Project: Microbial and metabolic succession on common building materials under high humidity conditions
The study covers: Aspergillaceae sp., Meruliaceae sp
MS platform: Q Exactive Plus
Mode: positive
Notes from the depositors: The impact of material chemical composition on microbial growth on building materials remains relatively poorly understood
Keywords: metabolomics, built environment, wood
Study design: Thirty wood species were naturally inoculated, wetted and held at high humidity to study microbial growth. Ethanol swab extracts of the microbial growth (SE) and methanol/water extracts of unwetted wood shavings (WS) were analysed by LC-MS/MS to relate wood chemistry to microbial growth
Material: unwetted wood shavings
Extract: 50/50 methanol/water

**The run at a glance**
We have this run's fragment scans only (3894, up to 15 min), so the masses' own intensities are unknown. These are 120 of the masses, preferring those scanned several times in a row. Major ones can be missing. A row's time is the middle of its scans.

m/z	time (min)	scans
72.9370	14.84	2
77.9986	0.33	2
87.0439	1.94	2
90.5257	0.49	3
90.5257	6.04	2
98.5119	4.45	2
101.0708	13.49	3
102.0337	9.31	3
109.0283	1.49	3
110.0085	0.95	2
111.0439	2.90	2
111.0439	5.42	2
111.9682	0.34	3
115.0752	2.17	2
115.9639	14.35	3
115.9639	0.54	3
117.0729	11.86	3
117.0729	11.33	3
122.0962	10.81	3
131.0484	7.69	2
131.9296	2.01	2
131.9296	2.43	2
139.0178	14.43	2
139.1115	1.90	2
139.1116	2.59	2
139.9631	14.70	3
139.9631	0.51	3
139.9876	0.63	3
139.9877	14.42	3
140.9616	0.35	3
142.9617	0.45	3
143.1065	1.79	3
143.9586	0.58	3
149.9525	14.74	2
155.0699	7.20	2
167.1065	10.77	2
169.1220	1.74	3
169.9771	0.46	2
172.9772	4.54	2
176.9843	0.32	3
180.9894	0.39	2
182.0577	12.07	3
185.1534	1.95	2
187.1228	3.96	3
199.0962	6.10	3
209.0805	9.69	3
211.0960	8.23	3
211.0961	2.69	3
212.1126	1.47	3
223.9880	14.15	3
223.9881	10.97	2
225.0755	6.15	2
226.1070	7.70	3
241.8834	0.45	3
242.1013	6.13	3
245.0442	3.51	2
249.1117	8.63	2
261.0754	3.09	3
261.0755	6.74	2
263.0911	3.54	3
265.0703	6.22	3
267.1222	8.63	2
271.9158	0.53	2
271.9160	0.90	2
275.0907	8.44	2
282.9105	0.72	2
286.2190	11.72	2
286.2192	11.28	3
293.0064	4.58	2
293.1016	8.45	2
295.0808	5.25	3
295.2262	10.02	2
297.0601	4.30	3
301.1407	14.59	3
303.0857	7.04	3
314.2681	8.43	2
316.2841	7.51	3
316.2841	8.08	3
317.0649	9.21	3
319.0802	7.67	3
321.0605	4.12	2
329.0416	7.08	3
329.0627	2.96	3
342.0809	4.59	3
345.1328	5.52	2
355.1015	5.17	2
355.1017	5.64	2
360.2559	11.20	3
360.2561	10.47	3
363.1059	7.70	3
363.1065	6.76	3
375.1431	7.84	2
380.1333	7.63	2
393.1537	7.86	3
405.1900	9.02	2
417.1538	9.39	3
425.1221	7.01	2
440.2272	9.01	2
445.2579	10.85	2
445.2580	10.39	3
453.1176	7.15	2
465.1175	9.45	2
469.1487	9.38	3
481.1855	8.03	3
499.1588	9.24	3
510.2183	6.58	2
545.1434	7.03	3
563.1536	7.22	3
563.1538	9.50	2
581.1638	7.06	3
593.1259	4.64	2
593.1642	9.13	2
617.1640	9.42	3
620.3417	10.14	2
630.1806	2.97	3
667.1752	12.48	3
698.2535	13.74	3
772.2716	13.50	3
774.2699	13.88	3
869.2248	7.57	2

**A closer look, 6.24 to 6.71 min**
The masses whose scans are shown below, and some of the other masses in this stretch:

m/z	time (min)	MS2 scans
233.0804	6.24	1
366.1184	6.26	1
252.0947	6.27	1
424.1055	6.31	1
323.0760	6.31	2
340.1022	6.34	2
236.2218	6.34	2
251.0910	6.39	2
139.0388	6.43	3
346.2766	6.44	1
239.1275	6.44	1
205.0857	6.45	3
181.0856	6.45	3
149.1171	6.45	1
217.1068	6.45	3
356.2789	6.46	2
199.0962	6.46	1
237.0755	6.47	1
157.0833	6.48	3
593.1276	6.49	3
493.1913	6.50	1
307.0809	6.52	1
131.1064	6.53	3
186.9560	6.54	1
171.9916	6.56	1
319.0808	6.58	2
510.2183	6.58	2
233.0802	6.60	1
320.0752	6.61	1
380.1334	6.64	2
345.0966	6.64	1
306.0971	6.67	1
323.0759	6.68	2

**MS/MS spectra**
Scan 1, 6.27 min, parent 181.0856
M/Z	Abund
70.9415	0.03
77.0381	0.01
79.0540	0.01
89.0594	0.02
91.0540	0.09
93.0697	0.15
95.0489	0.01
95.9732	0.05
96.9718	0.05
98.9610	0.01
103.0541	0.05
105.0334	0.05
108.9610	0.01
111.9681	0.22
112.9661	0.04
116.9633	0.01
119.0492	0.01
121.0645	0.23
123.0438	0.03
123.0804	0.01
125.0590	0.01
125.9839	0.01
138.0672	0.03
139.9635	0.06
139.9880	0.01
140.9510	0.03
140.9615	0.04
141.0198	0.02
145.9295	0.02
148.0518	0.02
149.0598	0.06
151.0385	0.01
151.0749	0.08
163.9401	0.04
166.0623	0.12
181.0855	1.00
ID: Ion formula C10H13O3+; adduct and structure open. Confidence 0.98.
Fragment ions: 77.0381 C6H5+ | 79.0540 C6H7+ | 89.0594 C4H9O2+ loss of C6H4O | 91.0540 C7H7+ loss of C3H6O3 | 93.0697 C7H9+ loss of C3H4O3 | 95.0489 C6H7O+ loss of C4H6O2 | 103.0541 C8H7+ loss of C2H6O3 | 105.0334 C7H5O+ loss of C3H8O2 | 119.0492 C8H7O+ loss of C2H6O2 | 121.0645 C8H9O+ loss of C2H4O2 | 123.0438 C7H7O2+ loss of C3H6O | 123.0804 C8H11O+ loss of C2H2O2 | 138.0672 C8H10O2+• | 148.0518 C9H8O2+• | 149.0598 C9H9O2+ loss of CH4O | 151.0385 C8H7O3+ loss of C2H6 | 151.0749 C9H11O2+ loss of CH2O | 166.0623 C9H10O3+• | 181.0855 C10H13O3+ precursor

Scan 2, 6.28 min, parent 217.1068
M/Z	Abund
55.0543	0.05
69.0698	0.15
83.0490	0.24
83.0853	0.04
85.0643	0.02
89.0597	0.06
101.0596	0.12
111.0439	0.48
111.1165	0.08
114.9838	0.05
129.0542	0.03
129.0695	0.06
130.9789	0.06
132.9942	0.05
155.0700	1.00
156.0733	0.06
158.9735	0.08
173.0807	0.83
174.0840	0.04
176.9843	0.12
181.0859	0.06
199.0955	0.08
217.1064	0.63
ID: Ion formula C10H17O5+; adduct and structure open. Confidence 0.99.
Fragment ions: 55.0543 C4H7+ | 69.0698 C5H9+ | 83.0490 C5H7O+ | 89.0597 C4H9O2+ | 101.0596 C5H9O2+ | 111.0439 C6H7O2+ | 111.1165 C8H15+ | 155.0700 C8H11O3+ loss of C2H6O2 | 173.0807 C8H13O4+ loss of C2H4O | 181.0859 C10H13O3+ loss of 2 H2O | 199.0955 C10H15O4+ loss of H2O | 217.1064 C10H17O5+ precursor

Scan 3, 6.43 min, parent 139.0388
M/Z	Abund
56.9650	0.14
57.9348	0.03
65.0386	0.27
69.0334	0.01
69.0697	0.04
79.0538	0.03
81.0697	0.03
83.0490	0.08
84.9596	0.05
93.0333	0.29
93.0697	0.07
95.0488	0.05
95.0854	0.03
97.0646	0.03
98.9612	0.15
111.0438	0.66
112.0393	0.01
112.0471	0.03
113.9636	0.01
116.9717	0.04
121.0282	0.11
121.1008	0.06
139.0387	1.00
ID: Tentatively 3,4-Dihydroxybenzaldehyde, O=Cc1ccc(O)c(O)c1 or a related isomer (C7H6O3, [M+H]+). Confidence 0.60.
Chance of each structure for C7H6O3 [M+H]+: 3,4-Dihydroxybenzaldehyde, O=Cc1ccc(O)c(O)c1 30% | 2,3-Dihydroxybenzaldehyde, O=Cc1cccc(O)c1O 6% | 2,5-Dihydroxybenzaldehyde, O=Cc1cc(O)ccc1O 4% | not listed 60%
Fragment ions: 65.0386 C5H5+ loss of C2H2O3 | 83.0490 C5H7O+ loss of C2O2 | 93.0333 C6H5O+ loss of CH2O2 | 95.0488 C6H7O+ loss of CO2 | 111.0438 C6H7O2+ loss of CO | 121.0282 C7H5O2+ loss of H2O | 139.0387 C7H7O3+ precursor

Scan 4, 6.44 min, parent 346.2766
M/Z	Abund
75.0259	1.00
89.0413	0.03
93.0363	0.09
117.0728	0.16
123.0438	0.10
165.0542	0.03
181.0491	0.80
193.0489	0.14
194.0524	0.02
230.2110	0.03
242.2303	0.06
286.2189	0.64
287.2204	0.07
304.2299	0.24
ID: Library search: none. No formula scored well. Mass differences fit C3H6 to 304.2299. Small ions: 123.0438 C7H7O2+.

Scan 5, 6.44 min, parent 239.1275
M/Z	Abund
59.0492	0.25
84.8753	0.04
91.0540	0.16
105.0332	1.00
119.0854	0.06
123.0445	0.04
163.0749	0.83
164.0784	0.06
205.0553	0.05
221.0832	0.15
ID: Likely formula C13H18O4 ([M+H]+, ion C13H19O4+). Confidence 0.97.
Chance of each structure for C13H18O4 [M+H]+: 2-[2-(2-methoxyethoxy)ethoxy]-1-phenylethanone, COCCOCCOCC(=O)c1ccccc1 14% | 1-(2-hydroxypropoxy)propan-2-yl benzoate, CC(O)COCC(C)OC(=O)c1ccccc1 9% | not listed 77%
Fragment ions: 59.0492 C3H7O+ | 91.0540 C7H7+ | 105.0332 C7H5O+ | 119.0854 C9H11+ | 123.0445 C7H7O2+ | 163.0749 C10H11O2+ loss of C3H8O2

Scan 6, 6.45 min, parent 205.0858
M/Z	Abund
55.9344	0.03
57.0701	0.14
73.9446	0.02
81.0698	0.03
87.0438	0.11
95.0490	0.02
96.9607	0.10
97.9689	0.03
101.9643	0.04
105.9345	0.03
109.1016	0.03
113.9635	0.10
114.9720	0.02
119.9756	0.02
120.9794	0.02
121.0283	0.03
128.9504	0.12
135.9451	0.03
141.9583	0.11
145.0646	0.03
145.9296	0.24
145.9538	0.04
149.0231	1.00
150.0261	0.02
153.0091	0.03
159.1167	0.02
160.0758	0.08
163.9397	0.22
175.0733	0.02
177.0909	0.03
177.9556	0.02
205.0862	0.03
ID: [M+H-H2O]+ of C12H14O4; best candidate, uncertain: Monobutyl phthalate, CCCCOC(=O)c1ccccc1C(=O)O. Confidence 0.59. Likely class: Benzene and substituted derivatives.
Chance of each structure for C12H14O4 [M+H-H2O]+: Monobutyl phthalate, CCCCOC(=O)c1ccccc1C(=O)O 59% | not listed 41%
Fragment ions: 57.0701 C4H9+ | 87.0438 C4H7O2+ | 149.0231 C8H5O3+ loss of C4H8 | 205.0862 C12H13O3+ precursor

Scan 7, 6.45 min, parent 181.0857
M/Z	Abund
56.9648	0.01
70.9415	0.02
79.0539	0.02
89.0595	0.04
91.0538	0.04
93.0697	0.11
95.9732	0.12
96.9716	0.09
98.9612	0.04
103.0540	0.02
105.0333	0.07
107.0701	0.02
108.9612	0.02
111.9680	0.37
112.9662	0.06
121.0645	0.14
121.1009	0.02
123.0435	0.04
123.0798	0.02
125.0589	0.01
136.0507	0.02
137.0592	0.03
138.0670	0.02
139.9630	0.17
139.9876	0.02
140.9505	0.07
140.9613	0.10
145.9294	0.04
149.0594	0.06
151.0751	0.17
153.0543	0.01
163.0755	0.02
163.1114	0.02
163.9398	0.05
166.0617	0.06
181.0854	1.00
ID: Likely formula C10H12O3 ([M+H]+, ion C10H13O3+).

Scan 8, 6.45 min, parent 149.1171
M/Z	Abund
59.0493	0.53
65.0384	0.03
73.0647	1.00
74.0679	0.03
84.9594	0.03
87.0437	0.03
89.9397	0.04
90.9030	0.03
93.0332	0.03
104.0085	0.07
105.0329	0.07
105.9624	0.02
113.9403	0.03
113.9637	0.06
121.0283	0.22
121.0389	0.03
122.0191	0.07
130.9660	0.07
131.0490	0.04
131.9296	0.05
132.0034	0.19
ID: Likely formula C7H16O3 ([M+H]+, ion C7H17O3+). Confidence 0.97. Likely class: Organooxygen compounds.
Fragment ions: 59.0493 C3H7O+ loss of C4H10O2 | 73.0647 C4H9O+ loss of C3H8O2

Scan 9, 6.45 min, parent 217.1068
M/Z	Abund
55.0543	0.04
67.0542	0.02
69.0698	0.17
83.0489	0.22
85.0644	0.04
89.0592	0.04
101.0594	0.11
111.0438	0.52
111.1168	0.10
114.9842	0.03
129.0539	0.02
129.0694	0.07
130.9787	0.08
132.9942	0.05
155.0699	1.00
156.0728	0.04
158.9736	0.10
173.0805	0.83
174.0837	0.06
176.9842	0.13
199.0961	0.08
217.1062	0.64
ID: Ion formula C10H17O5+; adduct and structure open. Confidence 0.99.
Fragment ions: 69.0698 C5H9+ | 83.0489 C5H7O+ | 85.0644 C5H9O+ | 89.0592 C4H9O2+ | 101.0594 C5H9O2+ | 111.0438 C6H7O2+ | 111.1168 C8H15+ | 155.0699 C8H11O3+ loss of C2H6O2 | 173.0805 C8H13O4+ loss of C2H4O | 199.0961 C10H15O4+ loss of H2O | 217.1062 C10H17O5+ precursor

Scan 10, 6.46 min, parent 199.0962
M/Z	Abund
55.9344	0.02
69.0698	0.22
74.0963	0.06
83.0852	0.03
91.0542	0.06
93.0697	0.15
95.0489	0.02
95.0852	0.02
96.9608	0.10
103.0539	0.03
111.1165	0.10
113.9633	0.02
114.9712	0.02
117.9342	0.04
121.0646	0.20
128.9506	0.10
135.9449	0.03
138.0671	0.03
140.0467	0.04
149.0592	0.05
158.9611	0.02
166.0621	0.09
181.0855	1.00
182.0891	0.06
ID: Likely formula C10H14O4 ([M+H]+, ion C10H15O4+). Confidence 0.99. Likely class: Phenols.
Fragment ions: 69.0698 C5H9+ | 91.0542 C7H7+ | 93.0697 C7H9+ | 111.1165 C8H15+ loss of C2O4 | 121.0646 C8H9O+ loss of C2H6O3 | 149.0592 C9H9O2+ | 181.0855 C10H13O3+ loss of H2O

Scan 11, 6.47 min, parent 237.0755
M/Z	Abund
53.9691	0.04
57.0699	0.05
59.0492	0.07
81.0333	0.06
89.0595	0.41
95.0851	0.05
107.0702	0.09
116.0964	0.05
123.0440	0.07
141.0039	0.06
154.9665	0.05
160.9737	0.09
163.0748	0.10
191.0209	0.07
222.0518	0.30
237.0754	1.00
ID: Ion formula probably C12H13O5+. Confidence 0.64.
Chance of each structure for C12H12O5 [M+H]+: 2,3,5-trimethoxychromen-4-one, COc1oc2cccc(OC)c2c(=O)c1OC 13% | 4,5-dihydroxy-7-methoxy-3,6-dimethylchromen-2-one, COc1cc2oc(=O)c(C)c(O)c2c(O)c1C 5% | Stellatin, COc1cc2oc(C)cc(=O)c2c(O)c1OC 5% | not listed 77%
Fragment ions: 57.0699 C4H9+ | 59.0492 C3H7O+ | 81.0333 C5H5O+ | 89.0595 C4H9O2+ | 123.0440 C7H7O2+ | 163.0748 C10H11O2+ loss of C2H2O3 | 222.0518 C11H10O5+• | 237.0754 C12H13O5+ precursor

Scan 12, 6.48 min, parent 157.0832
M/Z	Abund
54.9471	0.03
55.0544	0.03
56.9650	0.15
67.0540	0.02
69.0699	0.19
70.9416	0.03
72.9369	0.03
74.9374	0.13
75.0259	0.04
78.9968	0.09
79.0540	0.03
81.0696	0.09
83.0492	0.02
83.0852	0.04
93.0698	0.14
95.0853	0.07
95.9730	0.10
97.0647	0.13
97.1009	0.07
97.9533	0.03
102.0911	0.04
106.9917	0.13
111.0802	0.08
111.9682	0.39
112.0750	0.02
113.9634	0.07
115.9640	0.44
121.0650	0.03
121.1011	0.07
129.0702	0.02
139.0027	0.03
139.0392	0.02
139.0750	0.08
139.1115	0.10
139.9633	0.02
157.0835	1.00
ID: Ion formula C6H14NaO3+; adduct and structure open. Another ion of the same compound would help confirm this. Much of the strong signal is not assigned to this ion.

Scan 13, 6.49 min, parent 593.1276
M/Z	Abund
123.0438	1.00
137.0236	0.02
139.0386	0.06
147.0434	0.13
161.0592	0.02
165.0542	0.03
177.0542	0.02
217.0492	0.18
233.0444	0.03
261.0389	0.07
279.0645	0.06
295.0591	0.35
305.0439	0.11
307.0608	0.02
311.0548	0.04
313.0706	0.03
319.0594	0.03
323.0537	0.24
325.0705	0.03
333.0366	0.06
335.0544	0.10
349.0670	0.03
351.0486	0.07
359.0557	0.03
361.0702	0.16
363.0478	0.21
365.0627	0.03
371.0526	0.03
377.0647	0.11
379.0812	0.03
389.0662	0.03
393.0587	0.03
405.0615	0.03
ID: Ion formula C30H25O13+; adduct and structure open. Confidence 0.91.
Fragment ions: 123.0438 C7H7O2+ | 139.0386 C7H7O3+ | 147.0434 C9H7O2+ | 217.0492 C12H9O4+ | 261.0389 C13H9O6+ | 279.0645 C17H11O4+ | 295.0591 C17H11O5+ | 323.0537 C18H11O6+ | 335.0544 C19H11O6+ | 351.0486 C19H11O7+ | 361.0702 C21H13O6+ | 363.0478 C20H11O7+ | 377.0647 C21H13O7+

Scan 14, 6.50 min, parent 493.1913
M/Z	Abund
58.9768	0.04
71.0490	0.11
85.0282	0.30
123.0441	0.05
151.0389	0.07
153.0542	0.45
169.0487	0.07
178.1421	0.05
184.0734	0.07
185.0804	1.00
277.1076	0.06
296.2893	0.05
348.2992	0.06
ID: Ion formula C21H33O13+; adduct and structure open. Confidence 1.00. Likely class: Organooxygen compounds.
Fragment ions: 71.0490 C4H7O+ | 85.0282 C4H5O2+ | 123.0441 C7H7O2+ | 151.0389 C8H7O3+ | 153.0542 C8H9O3+ | 169.0487 C8H9O4+ | 185.0804 C9H13O4+

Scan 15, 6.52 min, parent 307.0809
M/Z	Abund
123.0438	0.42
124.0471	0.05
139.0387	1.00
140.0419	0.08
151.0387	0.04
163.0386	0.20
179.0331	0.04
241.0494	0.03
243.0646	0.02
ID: Likely formula C15H14O7 ([M+H]+, ion C15H15O7+). Confidence 0.99.
Fragment ions: 123.0438 C7H7O2+ | 139.0387 C7H7O3+ | 163.0386 C9H7O3+ | 179.0331 C9H7O4+

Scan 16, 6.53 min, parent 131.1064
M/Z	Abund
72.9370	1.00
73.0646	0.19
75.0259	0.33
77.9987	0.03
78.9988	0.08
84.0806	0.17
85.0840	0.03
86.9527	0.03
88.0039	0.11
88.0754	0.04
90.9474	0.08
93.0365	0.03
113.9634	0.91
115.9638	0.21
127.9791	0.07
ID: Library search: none. No formula scored well. Small ions: 84.0806 C5H10N+, 73.0646 C4H9O+.

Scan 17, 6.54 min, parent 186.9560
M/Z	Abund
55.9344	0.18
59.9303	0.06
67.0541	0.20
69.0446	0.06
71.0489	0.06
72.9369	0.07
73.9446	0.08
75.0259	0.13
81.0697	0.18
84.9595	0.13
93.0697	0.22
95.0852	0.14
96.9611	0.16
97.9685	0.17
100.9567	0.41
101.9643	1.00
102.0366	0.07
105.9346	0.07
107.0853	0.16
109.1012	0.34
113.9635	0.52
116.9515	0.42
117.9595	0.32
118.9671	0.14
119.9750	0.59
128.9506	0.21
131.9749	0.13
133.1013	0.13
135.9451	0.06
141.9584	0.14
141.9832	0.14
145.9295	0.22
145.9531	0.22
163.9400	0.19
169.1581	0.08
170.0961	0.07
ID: Likely inorganic or metal-containing ion. Confidence 0.80.

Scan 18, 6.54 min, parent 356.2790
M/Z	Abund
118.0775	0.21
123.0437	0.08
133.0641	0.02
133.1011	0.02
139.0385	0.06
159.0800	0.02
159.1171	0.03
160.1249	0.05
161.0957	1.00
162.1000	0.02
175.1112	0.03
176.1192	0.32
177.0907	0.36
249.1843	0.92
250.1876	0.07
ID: [M+NH4]+ of C20H34O4; best candidate, uncertain: 1,4-bis(2-tert-butylperoxypropan-2-yl)benzene, CC(C)(C)OOC(C)(C)c1ccc(C(C)(C)OOC(C)(C)C)cc1. Confidence 0.57.
Chance of each structure for C20H34O4 [M+NH4]+: 1,4-bis(2-tert-butylperoxypropan-2-yl)benzene, CC(C)(C)OOC(C)(C)c1ccc(C(C)(C)OOC(C)(C)C)cc1 57% | not listed 43%
Fragment ions: 118.0775 C9H10+• | 123.0437 C7H7O2+ | 139.0385 C7H7O3+ | 161.0957 C11H13O+ | 176.1192 C12H16O+• | 177.0907 C11H13O2+

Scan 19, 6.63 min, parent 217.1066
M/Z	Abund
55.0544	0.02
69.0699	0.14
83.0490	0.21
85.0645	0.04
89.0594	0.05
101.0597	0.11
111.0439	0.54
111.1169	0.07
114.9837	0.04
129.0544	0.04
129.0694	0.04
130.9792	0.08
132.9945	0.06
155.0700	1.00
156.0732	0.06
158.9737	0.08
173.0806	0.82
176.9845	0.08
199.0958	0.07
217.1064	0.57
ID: Ion formula C10H17O5+; adduct and structure open. Confidence 0.99.
Fragment ions: 69.0699 C5H9+ | 83.0490 C5H7O+ | 89.0594 C4H9O2+ | 101.0597 C5H9O2+ | 111.0439 C6H7O2+ | 111.1169 C8H15+ | 129.0544 C6H9O3+ loss of C4H8O2 | 155.0700 C8H11O3+ loss of C2H6O2 | 173.0806 C8H13O4+ loss of C2H4O | 199.0958 C10H15O4+ loss of H2O | 217.1064 C10H17O5+ precursor

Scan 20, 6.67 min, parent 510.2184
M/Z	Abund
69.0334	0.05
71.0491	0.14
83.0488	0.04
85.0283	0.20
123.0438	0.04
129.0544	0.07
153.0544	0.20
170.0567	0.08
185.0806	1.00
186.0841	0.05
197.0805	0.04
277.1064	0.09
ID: Tentatively COc1cc(OC2OC(CO)C(O)C(O)C2OC2OC(C)C(O)C(O)C2O)cc(OC)c1OC or a related isomer (C21H32O13, [M+NH4]+). Confidence 0.52.
Fragment ions: 69.0334 C4H5O+ | 71.0491 C4H7O+ | 85.0283 C4H5O2+ | 129.0544 C6H9O3+ | 153.0544 C8H9O3+ | 185.0806 C9H13O4+ | 197.0805 C10H13O4+ | 277.1064 C15H17O5+

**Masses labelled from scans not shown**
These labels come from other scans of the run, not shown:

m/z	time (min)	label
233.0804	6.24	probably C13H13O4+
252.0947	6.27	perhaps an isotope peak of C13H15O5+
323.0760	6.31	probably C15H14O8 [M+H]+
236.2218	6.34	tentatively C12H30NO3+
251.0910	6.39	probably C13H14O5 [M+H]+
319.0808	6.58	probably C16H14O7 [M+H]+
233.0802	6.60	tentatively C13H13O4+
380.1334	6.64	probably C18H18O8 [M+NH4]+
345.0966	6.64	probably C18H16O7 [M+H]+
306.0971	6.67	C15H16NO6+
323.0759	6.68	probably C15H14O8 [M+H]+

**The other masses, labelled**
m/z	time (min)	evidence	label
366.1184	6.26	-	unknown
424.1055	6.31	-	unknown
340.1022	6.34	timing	probably [M+NH4]+ of the molecule that gives 323.0760 (C15H14O8)
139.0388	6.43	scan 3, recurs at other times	tentatively 3,4-Dihydroxybenzaldehyde or an isomer, C7H6O3 [M+H]+ (perhaps background, or a peak's tail)
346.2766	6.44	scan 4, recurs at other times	unknown (perhaps background, or a peak's tail)
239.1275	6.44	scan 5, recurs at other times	probably C13H18O4 [M+H]+ (perhaps background, or a peak's tail)
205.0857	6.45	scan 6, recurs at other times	tentatively Monobutyl phthalate, C12H14O4 [M+H-H2O]+, usually a lab contaminant (perhaps background, or a peak's tail)
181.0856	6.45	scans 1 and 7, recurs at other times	probably C10H12O3 [M+H]+ (perhaps background, or a peak's tail)
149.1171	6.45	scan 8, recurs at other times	probably C7H16O3 [M+H]+ (perhaps background, or a peak's tail)
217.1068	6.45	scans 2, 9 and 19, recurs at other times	C10H17O5+ (perhaps background, or a peak's tail)
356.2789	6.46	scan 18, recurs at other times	tentatively 1,4-bis(2-tert-butylperoxypropan-2-yl)benzene, C20H34O4 [M+NH4]+, usually a lab contaminant (perhaps background, or a peak's tail)
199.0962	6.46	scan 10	probably C10H14O4 [M+H]+
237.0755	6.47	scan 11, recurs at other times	tentatively C12H13O5+ (perhaps background, or a peak's tail)
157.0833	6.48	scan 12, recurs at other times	probably C6H14NaO3+ (the spectrum may be mixed) (perhaps background, or a peak's tail)
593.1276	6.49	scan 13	C30H25O13+
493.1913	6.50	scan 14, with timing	probably [M+H]+ of the molecule that gives 510.2183 (C21H32O13)
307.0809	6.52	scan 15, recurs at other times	probably C15H14O7 [M+H]+ (perhaps background, or a peak's tail)
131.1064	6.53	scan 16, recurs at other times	unknown (perhaps background, or a peak's tail)
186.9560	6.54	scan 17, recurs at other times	probably an inorganic or metal-containing ion (perhaps background, or a peak's tail)
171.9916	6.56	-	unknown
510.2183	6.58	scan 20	tentatively COc1cc(OC2OC(CO)C(O)C(O)C2OC2OC(C)C(O)C(O)C2O)cc(OC)c1OC or an isomer, C21H32O13 [M+NH4]+
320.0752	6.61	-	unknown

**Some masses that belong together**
- At 6.31 min, 2 masses probably come from one molecule, C15H14O8: 323.0760 [M+H]+ and 340.1022 [M+NH4]+.
- At 6.58 min, 2 masses probably come from one molecule, tentatively COc1cc(OC2OC(CO)C(O)C(O)C2OC2OC(C)C(O)C(O)C2O)cc(OC)c1OC or an isomer (C21H32O13): 510.2183 [M+NH4]+ and 493.1913 [M+H]+.